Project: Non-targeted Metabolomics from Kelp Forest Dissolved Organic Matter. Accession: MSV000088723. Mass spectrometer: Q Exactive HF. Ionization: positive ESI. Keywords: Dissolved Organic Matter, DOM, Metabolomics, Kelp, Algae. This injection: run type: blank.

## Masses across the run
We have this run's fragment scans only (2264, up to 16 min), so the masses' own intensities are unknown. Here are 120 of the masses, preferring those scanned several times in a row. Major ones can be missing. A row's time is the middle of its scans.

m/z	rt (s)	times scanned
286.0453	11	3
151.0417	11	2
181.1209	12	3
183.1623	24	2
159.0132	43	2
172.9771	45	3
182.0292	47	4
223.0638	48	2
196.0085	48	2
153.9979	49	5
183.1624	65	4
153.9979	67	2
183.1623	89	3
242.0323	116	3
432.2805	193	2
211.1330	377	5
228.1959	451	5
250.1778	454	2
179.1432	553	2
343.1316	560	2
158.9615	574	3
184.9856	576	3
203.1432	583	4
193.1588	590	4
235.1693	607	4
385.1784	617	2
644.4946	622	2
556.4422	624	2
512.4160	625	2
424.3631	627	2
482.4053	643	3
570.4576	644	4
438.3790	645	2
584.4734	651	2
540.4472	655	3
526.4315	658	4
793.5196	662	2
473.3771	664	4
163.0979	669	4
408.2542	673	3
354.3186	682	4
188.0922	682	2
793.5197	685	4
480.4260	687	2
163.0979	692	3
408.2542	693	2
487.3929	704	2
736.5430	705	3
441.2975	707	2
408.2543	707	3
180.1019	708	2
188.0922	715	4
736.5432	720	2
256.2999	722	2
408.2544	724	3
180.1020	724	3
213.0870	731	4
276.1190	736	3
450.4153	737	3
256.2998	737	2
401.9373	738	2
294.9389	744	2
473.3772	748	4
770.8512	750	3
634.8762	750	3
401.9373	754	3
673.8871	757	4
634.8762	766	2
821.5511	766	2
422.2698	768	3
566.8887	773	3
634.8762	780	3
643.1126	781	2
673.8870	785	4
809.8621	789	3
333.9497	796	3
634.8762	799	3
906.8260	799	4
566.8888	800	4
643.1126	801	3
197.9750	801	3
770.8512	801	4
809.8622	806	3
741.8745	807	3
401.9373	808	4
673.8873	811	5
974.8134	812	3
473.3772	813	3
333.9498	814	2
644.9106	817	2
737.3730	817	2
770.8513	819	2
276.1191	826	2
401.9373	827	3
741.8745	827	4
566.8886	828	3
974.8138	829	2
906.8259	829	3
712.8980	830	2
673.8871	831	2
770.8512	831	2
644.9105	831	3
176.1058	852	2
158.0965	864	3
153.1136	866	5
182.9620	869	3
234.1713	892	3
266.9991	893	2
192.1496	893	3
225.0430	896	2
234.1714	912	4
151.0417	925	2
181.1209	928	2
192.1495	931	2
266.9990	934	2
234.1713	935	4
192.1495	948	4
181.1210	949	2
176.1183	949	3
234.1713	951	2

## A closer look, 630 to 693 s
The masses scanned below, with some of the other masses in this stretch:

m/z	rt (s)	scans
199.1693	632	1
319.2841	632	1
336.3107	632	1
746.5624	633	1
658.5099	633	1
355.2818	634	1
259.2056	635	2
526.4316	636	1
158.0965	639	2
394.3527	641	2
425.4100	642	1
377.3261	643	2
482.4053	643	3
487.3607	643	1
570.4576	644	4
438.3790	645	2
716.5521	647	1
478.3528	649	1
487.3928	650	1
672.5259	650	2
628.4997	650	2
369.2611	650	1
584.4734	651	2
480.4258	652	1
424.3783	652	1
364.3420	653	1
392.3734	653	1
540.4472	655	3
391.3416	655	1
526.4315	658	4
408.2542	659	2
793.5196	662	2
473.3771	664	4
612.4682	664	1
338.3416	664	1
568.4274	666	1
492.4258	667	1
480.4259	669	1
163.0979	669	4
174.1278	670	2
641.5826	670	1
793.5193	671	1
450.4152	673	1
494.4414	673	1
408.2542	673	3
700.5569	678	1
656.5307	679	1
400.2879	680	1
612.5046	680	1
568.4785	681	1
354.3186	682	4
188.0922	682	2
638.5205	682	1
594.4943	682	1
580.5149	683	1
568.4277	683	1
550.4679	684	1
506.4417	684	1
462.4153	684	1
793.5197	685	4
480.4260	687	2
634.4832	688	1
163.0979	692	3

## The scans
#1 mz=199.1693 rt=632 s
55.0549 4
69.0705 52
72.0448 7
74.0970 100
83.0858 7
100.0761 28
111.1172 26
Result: Ion formula C12H23O2+; adduct and structure open. Some main peaks are unassigned, so the spectrum may be mixed.

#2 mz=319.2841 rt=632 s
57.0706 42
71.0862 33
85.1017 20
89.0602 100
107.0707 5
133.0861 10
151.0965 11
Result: [M+H]+ of Triethylene Glycol Monododecyl Ether (C18H38O4); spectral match. CCCCCCCCCCCCOCCOCCOCCO Chain isomers are possible.
Annotated peaks:
- 151.0965 = C6H15O4+
- 107.0707 = C4H11O3+
- 85.1017 = C6H13+
- 71.0862 = C5H11+
- 57.0706 = C4H9+

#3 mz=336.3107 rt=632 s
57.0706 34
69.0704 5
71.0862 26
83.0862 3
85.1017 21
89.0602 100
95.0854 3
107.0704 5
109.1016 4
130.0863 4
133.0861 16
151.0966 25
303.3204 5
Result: Elutes with scan 2, and together they fit one molecule, C18H38O4, as [M+H]+ there and [M+NH4]+ here. [M+NH4]+ of C18H38O4; probably Triethylene Glycol Monododecyl Ether, CCCCCCCCCCCCOCCOCCOCCO or a near isomer. Estimated probability 0.78. Likely class: Organooxygen compounds.
Annotated peaks:
- 151.0966 = C6H15O4+
- 107.0704 = C4H11O3+
- 85.1017 = C6H13+
- 71.0862 = C5H11+
- 69.0704 = C5H9+
- 57.0706 = C4H9+

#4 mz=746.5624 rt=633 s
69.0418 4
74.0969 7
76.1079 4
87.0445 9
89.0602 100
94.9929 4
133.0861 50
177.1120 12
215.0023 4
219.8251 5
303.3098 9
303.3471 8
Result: Ion C37H80NO13+, likely [M+NH4]+ of C37H76O13; structure open. Estimated probability 0.87. Likely class: Organooxygen compounds.
Ranked candidates for C37H76O13 [M+NH4]+:
- CCCCCCCCCCCCCOCCOCCOCCOCCOCCOCCOCCOCCOCCOCCOCCOCCO: 46%
- CC(C)CCCCCCCCCCOCCOCCOCCOCCOCCOCCOCCOCCOCCOCCOCCOCCO: 4%
- other: 50%
Annotated peaks:
- 177.1120 = C8H17O4+
- 133.0861 = C6H13O3+
- 89.0602 = C4H9O2+
- 87.0445 = C4H7O2+

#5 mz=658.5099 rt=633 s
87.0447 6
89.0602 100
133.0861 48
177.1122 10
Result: Ion C33H72NO11+, likely [M+NH4]+ of C33H68O11; structure open. Estimated probability 0.78. Likely class: Organooxygen compounds.
Ranked candidates for C33H68O11 [M+NH4]+:
- C13-Alcohol-10-ethoxylate, CCCCCCCCCCCCCOCCOCCOCCOCCOCCOCCOCCOCCOCCOCCO: 23%
- CCCCCCCCCCCC(C)OCCOCCOCCOCCOCCOCCOCCOCCOCCOCCO: 20%
- CC(C)CCCCCCCCCCOCCOCCOCCOCCOCCOCCOCCOCCOCCOCCO: 5%
- other: 52%
Annotated peaks:
- 177.1122 = C8H17O4+
- 133.0861 = C6H13O3+
- 89.0602 = C4H9O2+
- 87.0447 = C4H7O2+

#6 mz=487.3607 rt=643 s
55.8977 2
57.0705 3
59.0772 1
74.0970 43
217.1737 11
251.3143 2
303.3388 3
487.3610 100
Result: Ion formula C25H52NaO7+; adduct and structure open. Another ion of the same compound would help confirm this.

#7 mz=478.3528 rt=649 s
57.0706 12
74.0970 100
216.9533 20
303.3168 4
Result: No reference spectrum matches. Tentative formulas, best first: C28H48NO5+ 0.70. Top candidate: [M+H]+ of C28H47NO5. Assuming C28H48NO5+: fragments: 74.0970 C4H12N+, 57.0706 C4H9+.

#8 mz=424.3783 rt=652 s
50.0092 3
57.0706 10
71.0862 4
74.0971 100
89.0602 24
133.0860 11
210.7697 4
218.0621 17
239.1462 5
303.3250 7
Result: Best ion formula, uncertain: C26H50NO3+. Estimated probability 0.80.
Annotated peaks:
- 74.0971 = C4H12N+
- 57.0706 = C4H9+

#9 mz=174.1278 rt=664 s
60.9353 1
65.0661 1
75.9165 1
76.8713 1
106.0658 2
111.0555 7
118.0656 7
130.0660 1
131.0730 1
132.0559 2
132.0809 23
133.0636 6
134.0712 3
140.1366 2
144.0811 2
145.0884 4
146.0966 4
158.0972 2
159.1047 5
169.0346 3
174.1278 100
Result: [M+H]+ of C12H15N, probably 2,2,4-Trimethyl-1,2-dihydroquinoline, CC1=CC(C)(C)Nc2ccccc21. Estimated probability 0.84. Likely class: Quinolines and derivatives.
Ranked candidates for C12H15N [M+H]+:
- 2,2,4-Trimethyl-1,2-dihydroquinoline, CC1=CC(C)(C)Nc2ccccc21: 84%
- other: 16%
Annotated peaks:
- 174.1278 = C12H16N+ (precursor)
- 159.1047 = C11H13N+•
- 158.0972 = C11H12N+ loss of CH4
- 146.0966 = C10H12N+ loss of C2H4
- 145.0884 = C10H11N+•
- 144.0811 = C10H10N+ loss of C2H6
- 132.0809 = C9H10N+ loss of C3H6
- 130.0660 = C9H8N+ loss of C3H8
- 118.0656 = C8H8N+ loss of C4H8
- 106.0658 = C7H8N+ loss of C5H8

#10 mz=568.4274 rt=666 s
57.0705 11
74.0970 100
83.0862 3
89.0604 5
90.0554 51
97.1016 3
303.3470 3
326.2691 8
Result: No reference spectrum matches. No formula scored well.

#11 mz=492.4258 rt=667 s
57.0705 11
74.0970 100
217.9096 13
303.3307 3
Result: Best ion formula, uncertain: C27H58NO6+. Another ion of the same compound would help confirm this. Estimated probability 0.85.
Annotated peaks:
- 74.0970 = C4H12N+
- 57.0705 = C4H9+

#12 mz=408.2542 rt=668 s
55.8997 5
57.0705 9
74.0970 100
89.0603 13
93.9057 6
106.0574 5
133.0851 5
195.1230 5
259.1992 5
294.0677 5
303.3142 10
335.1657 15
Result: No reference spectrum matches. Tentative formulas, best first: C26H34NO3+ 0.55. Top candidate: [M+H]+ of C26H33NO3. Assuming C26H34NO3+: fragment formulas: 335.1657 C22H23O3+, 74.0970 C4H12N+, 57.0705 C4H9+.

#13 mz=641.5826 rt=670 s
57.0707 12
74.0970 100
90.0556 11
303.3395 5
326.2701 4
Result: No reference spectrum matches. Tentative formulas, best first: C38H77N2O5+ 0.42.

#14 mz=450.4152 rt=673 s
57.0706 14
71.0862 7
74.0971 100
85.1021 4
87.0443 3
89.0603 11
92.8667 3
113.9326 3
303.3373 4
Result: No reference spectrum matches. No formula scored well.

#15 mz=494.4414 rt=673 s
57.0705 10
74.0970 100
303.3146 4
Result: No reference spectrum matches. No formula scored well.

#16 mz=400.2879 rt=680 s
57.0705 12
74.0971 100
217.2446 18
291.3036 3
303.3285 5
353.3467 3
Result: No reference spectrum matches. Tentative formulas, best first: C22H42NO3S+ 0.74. Top candidate: [M+H]+ of C22H41NO3S. Assuming C22H42NO3S+: fragments: 74.0971 C4H12N+, 57.0705 C4H9+.

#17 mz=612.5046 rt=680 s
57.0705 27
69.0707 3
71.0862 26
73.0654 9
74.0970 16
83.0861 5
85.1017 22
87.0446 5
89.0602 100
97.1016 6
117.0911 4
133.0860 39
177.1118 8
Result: [M+NH4]+ of C32H66O9; a weak lead is CCCCCCCCCCCCOCCOCCOCCOCCOCCOCCOCCOCCOCCCC or something close to it. Estimated probability 0.64. Likely class: Organooxygen compounds.
Annotated peaks:
- 97.1016 = C7H13+
- 87.0446 = C4H7O2+
- 85.1017 = C6H13+
- 83.0861 = C6H11+
- 73.0654 = C4H9O+
- 71.0862 = C5H11+
- 57.0705 = C4H9+

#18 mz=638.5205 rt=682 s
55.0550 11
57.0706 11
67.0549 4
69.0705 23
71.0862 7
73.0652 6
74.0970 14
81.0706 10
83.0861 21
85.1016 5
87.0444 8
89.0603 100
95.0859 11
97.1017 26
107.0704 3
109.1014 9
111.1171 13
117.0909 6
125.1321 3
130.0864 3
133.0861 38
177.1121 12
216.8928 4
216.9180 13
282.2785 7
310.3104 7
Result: [M+NH4]+ of C34H68O9; a weak lead is CCCCCCCCC=CCCCCCCCCOCCOCCOCCOCCOCCOCCOCCOCCO or something close to it. Estimated probability 0.53.
Annotated peaks:
- 310.3104 = C20H40NO+
- 117.0909 = C6H13O2+
- 111.1171 = C8H15+
- 109.1014 = C8H13+
- 97.1017 = C7H13+
- 95.0859 = C7H11+
- 87.0444 = C4H7O2+
- 85.1016 = C6H13+
- 83.0861 = C6H11+
- 81.0706 = C6H9+
- 73.0652 = C4H9O+
- 71.0862 = C5H11+
- 69.0705 = C5H9+
- 67.0549 = C5H7+
- 57.0706 = C4H9+
- 55.0550 = C4H7+

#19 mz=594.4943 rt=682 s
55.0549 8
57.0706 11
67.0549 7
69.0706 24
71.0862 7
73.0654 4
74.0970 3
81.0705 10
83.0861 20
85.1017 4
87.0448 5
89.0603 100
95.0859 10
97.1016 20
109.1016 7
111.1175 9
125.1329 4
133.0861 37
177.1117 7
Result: [M+NH4]+ of C32H64O8; a weak lead is CCCCCCCCC=CCCCCCCCCOCCOCCOCCOCCOCCOCCOCCO or something close to it. Estimated probability 0.61. Likely class: Organooxygen compounds.
Annotated peaks:
- 111.1175 = C8H15+
- 109.1016 = C8H13+
- 97.1016 = C7H13+
- 95.0859 = C7H11+
- 87.0448 = C4H7O2+
- 83.0861 = C6H11+
- 81.0705 = C6H9+
- 73.0654 = C4H9O+
- 71.0862 = C5H11+
- 69.0706 = C5H9+
- 67.0549 = C5H7+
- 57.0706 = C4H9+
- 55.0549 = C4H7+

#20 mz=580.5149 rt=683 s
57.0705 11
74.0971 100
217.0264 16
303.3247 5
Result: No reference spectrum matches. No formula scored well.

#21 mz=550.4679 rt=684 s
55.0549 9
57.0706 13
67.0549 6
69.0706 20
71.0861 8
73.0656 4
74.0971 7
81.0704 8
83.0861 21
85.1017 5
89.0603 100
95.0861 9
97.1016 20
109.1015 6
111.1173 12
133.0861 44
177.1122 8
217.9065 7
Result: [M+NH4]+ of C30H60O7; a weak lead is CCCCCCCCC=CCCCCCCCCOCCOCCOCCOCCOCCOCCO or something close to it. Estimated probability 0.63. Likely class: Organooxygen compounds.
Annotated peaks:
- 111.1173 = C8H15+
- 109.1015 = C8H13+
- 97.1016 = C7H13+
- 95.0861 = C7H11+
- 85.1017 = C6H13+
- 83.0861 = C6H11+
- 81.0704 = C6H9+
- 71.0861 = C5H11+
- 69.0706 = C5H9+
- 67.0549 = C5H7+
- 57.0706 = C4H9+
- 55.0549 = C4H7+

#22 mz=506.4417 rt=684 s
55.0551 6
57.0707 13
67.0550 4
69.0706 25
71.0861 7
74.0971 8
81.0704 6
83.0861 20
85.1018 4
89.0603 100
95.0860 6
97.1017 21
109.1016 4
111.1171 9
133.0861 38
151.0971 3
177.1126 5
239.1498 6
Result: [M+NH4]+ of C28H56O6; a weak lead is CCCCCCCCC=CCCCCCCCCOCCOCCOCCOCCOCCO or something close to it. Estimated probability 0.60. Likely class: Organooxygen compounds.
Annotated peaks:
- 239.1498 = C10H23O6+
- 111.1171 = C8H15+
- 109.1016 = C8H13+
- 97.1017 = C7H13+
- 95.0860 = C7H11+
- 85.1018 = C6H13+
- 83.0861 = C6H11+
- 81.0704 = C6H9+
- 71.0861 = C5H11+
- 69.0706 = C5H9+
- 57.0707 = C4H9+
- 55.0551 = C4H7+

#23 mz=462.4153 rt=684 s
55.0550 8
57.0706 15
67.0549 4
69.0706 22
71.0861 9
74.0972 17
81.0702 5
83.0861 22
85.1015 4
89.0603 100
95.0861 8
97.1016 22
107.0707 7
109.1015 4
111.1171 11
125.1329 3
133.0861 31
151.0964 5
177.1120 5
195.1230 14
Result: [M+NH4]+ of C26H52O5; a weak lead is 2-[2-[2-(2-octadec-9-enoxyethoxy)ethoxy]ethoxy]ethanol, CCCCCCCCC=CCCCCCCCCOCCOCCOCCOCCO or something close to it. Estimated probability 0.63. Likely class: Organooxygen compounds.
Annotated peaks:
- 195.1230 = C8H19O5+
- 151.0964 = C6H15O4+
- 111.1171 = C8H15+
- 109.1015 = C8H13+
- 107.0707 = C4H11O3+
- 97.1016 = C7H13+
- 95.0861 = C7H11+
- 85.1015 = C6H13+
- 83.0861 = C6H11+
- 81.0702 = C6H9+
- 71.0861 = C5H11+
- 69.0706 = C5H9+
- 67.0549 = C5H7+
- 57.0706 = C4H9+
- 55.0550 = C4H7+

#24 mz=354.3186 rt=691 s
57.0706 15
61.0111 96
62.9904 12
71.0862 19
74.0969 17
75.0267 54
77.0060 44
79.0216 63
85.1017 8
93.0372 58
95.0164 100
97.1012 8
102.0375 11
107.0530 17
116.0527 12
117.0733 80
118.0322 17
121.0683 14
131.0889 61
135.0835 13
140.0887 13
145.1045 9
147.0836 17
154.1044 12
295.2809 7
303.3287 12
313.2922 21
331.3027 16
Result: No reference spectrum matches. No formula scored well.

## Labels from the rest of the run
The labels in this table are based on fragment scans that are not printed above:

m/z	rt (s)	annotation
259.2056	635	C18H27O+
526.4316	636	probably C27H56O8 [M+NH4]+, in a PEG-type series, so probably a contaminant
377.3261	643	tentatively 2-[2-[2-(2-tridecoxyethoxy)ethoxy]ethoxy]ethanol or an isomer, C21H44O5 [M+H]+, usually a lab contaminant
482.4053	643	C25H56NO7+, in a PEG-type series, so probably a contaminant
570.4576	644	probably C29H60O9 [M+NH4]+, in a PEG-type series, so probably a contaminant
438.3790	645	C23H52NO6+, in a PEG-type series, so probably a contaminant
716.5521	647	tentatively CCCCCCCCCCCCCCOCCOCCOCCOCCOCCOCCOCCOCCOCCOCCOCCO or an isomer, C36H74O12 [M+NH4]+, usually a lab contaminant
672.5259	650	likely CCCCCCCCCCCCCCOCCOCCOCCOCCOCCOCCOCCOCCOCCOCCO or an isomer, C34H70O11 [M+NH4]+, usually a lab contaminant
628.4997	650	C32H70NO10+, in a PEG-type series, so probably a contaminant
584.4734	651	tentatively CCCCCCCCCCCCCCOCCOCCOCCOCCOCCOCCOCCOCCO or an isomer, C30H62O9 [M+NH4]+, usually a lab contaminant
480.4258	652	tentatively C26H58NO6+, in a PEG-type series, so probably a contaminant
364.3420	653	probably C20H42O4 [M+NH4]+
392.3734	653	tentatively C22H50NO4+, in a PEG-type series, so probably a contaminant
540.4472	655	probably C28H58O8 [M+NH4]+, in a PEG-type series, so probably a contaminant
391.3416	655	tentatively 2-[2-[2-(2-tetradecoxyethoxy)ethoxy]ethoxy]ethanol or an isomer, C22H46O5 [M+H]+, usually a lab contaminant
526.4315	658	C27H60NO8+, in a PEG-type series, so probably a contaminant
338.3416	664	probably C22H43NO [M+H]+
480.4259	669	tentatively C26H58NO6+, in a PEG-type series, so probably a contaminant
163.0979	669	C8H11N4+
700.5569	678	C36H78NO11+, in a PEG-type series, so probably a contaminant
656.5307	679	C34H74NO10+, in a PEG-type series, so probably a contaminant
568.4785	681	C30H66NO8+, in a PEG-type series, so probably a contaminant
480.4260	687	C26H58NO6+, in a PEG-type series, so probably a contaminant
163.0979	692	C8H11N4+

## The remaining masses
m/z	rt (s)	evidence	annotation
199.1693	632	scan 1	probably C12H23O2+ (the spectrum may be mixed)
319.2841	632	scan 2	putatively Triethylene Glycol Monododecyl Ether or an isomer, C18H38O4 [M+H]+, usually a lab contaminant
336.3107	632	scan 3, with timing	probably [M+NH4]+ of the molecule that gives 319.2841 (putatively Triethylene Glycol Monododecyl Ether or an isomer), usually a lab contaminant
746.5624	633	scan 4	probably C37H76O13 [M+NH4]+
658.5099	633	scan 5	probably C33H68O11 [M+NH4]+
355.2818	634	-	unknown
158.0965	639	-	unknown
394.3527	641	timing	probably [M+NH4]+ of the molecule that gives 377.3261 (C21H44O5), usually a lab contaminant
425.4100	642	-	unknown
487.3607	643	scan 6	probably C25H52NaO7+
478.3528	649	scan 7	unknown
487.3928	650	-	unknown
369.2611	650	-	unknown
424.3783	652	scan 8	tentatively C26H50NO3+
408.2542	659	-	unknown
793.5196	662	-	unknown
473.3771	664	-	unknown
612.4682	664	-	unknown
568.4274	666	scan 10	unknown
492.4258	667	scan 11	tentatively C27H58NO6+
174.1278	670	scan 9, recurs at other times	likely 2,2,4-Trimethyl-1,2-dihydroquinoline, C12H15N [M+H]+, usually a lab contaminant (perhaps background, or a peak's tail)
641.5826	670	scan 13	unknown
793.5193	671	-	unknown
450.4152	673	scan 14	unknown
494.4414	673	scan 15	unknown
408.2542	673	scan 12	unknown
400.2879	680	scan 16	unknown
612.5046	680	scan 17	tentatively CCCCCCCCCCCCOCCOCCOCCOCCOCCOCCOCCOCCOCCCC or an isomer, C32H66O9 [M+NH4]+, usually a lab contaminant
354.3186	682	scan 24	unknown
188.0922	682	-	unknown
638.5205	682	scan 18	tentatively CCCCCCCCC=CCCCCCCCCOCCOCCOCCOCCOCCOCCOCCOCCO or an isomer, C34H68O9 [M+NH4]+, usually a lab contaminant
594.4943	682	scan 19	tentatively CCCCCCCCC=CCCCCCCCCOCCOCCOCCOCCOCCOCCOCCO or an isomer, C32H64O8 [M+NH4]+, usually a lab contaminant
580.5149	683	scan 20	unknown
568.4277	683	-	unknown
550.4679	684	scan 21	tentatively CCCCCCCCC=CCCCCCCCCOCCOCCOCCOCCOCCOCCO or an isomer, C30H60O7 [M+NH4]+, usually a lab contaminant
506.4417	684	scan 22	tentatively CCCCCCCCC=CCCCCCCCCOCCOCCOCCOCCOCCO or an isomer, C28H56O6 [M+NH4]+, usually a lab contaminant
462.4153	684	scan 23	tentatively 2-[2-[2-(2-octadec-9-enoxyethoxy)ethoxy]ethoxy]ethanol or an isomer, C26H52O5 [M+NH4]+, usually a lab contaminant
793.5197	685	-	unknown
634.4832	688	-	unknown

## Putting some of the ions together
- At 632 s, 2 masses probably come from one molecule, putatively Triethylene Glycol Monododecyl Ether or an isomer (C18H38O4), usually a lab contaminant: 319.2841 [M+H]+ and 336.3107 [M+NH4]+.
- At 643 s, 2 masses probably come from one molecule, tentatively 2-[2-[2-(2-tridecoxyethoxy)ethoxy]ethoxy]ethanol or an isomer (C21H44O5), usually a lab contaminant: 377.3261 [M+H]+ and 394.3527 [M+NH4]+.